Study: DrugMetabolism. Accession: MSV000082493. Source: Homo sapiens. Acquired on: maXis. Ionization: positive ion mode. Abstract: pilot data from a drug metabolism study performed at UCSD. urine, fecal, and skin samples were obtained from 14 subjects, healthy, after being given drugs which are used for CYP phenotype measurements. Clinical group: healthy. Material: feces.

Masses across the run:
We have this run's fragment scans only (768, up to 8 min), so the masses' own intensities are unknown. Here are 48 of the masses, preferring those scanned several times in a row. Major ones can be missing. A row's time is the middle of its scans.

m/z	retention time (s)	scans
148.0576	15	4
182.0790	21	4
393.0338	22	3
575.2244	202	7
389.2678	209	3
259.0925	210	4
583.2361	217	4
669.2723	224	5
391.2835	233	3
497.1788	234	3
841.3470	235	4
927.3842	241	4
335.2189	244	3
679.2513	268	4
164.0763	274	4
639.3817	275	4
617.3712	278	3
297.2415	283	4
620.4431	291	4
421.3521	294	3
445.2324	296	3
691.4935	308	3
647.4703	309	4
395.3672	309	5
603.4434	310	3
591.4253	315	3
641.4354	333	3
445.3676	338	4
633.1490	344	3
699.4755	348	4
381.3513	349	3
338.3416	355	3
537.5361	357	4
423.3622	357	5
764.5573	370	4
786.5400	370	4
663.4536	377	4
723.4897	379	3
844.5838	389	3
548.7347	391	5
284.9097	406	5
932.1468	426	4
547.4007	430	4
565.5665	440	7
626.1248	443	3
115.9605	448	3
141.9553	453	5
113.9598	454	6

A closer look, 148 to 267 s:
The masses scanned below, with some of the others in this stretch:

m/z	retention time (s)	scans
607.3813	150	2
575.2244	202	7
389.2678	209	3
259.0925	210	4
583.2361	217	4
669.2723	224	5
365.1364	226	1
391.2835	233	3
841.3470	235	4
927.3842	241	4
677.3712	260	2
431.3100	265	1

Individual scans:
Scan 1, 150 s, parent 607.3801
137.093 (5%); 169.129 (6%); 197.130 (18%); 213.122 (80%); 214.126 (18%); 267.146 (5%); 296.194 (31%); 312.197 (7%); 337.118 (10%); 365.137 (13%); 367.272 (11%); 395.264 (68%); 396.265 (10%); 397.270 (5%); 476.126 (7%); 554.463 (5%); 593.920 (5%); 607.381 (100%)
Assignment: Likely formula C30H50N6O7 ([M+H]+, ion C30H51N6O7+).
Chance of each structure for C30H50N6O7 [M+H]+: CC(C)C(NC(=O)C1CCCN1)C(=O)NC(C(=O)NC(C(=O)N1CCCC1C(=O)N1CCCC1C(=O)O)C(C)C)C(C)C, p=0.39; something else, p=0.61
Peak formulas, by exact mass: 607.381 C30H51N6O7+ (precursor); 213.122 C10H17N2O3+; 197.130 C15H17+

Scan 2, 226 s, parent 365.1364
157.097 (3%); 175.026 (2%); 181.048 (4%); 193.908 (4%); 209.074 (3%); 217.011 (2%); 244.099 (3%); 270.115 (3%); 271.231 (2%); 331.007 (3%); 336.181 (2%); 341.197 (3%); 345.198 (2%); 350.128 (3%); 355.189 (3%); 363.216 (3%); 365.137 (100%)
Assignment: Composition C20H22NaO5+; not identified further. This ion alone may not settle the call.

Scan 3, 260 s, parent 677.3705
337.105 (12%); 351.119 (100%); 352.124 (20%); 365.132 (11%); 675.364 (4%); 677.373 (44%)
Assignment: Candidate ion formulas, none certain: C40H53O9+ 0.18.

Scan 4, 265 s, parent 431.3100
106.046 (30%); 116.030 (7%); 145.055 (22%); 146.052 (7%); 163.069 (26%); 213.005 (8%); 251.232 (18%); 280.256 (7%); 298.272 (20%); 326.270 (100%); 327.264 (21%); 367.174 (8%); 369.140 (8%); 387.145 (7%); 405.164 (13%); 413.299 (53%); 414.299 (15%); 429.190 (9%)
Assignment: Ion formula probably C22H43N2O6+.
Peak formulas, by exact mass: 413.299 C22H41N2O5+ loss of H2O; 327.264 C18H35N2O3+; 326.270 C19H36NO3+; 298.272 C18H36NO2+

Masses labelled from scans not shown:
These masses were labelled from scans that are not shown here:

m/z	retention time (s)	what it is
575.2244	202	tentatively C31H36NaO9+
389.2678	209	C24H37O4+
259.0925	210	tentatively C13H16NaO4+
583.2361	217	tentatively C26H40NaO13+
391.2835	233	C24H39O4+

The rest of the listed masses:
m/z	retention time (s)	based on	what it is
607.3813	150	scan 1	probably C30H50N6O7 [M+H]+
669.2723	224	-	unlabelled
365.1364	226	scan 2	probably C20H22NaO5+
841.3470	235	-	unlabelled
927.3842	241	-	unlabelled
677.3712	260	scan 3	unlabelled
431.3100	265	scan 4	tentatively C22H43N2O6+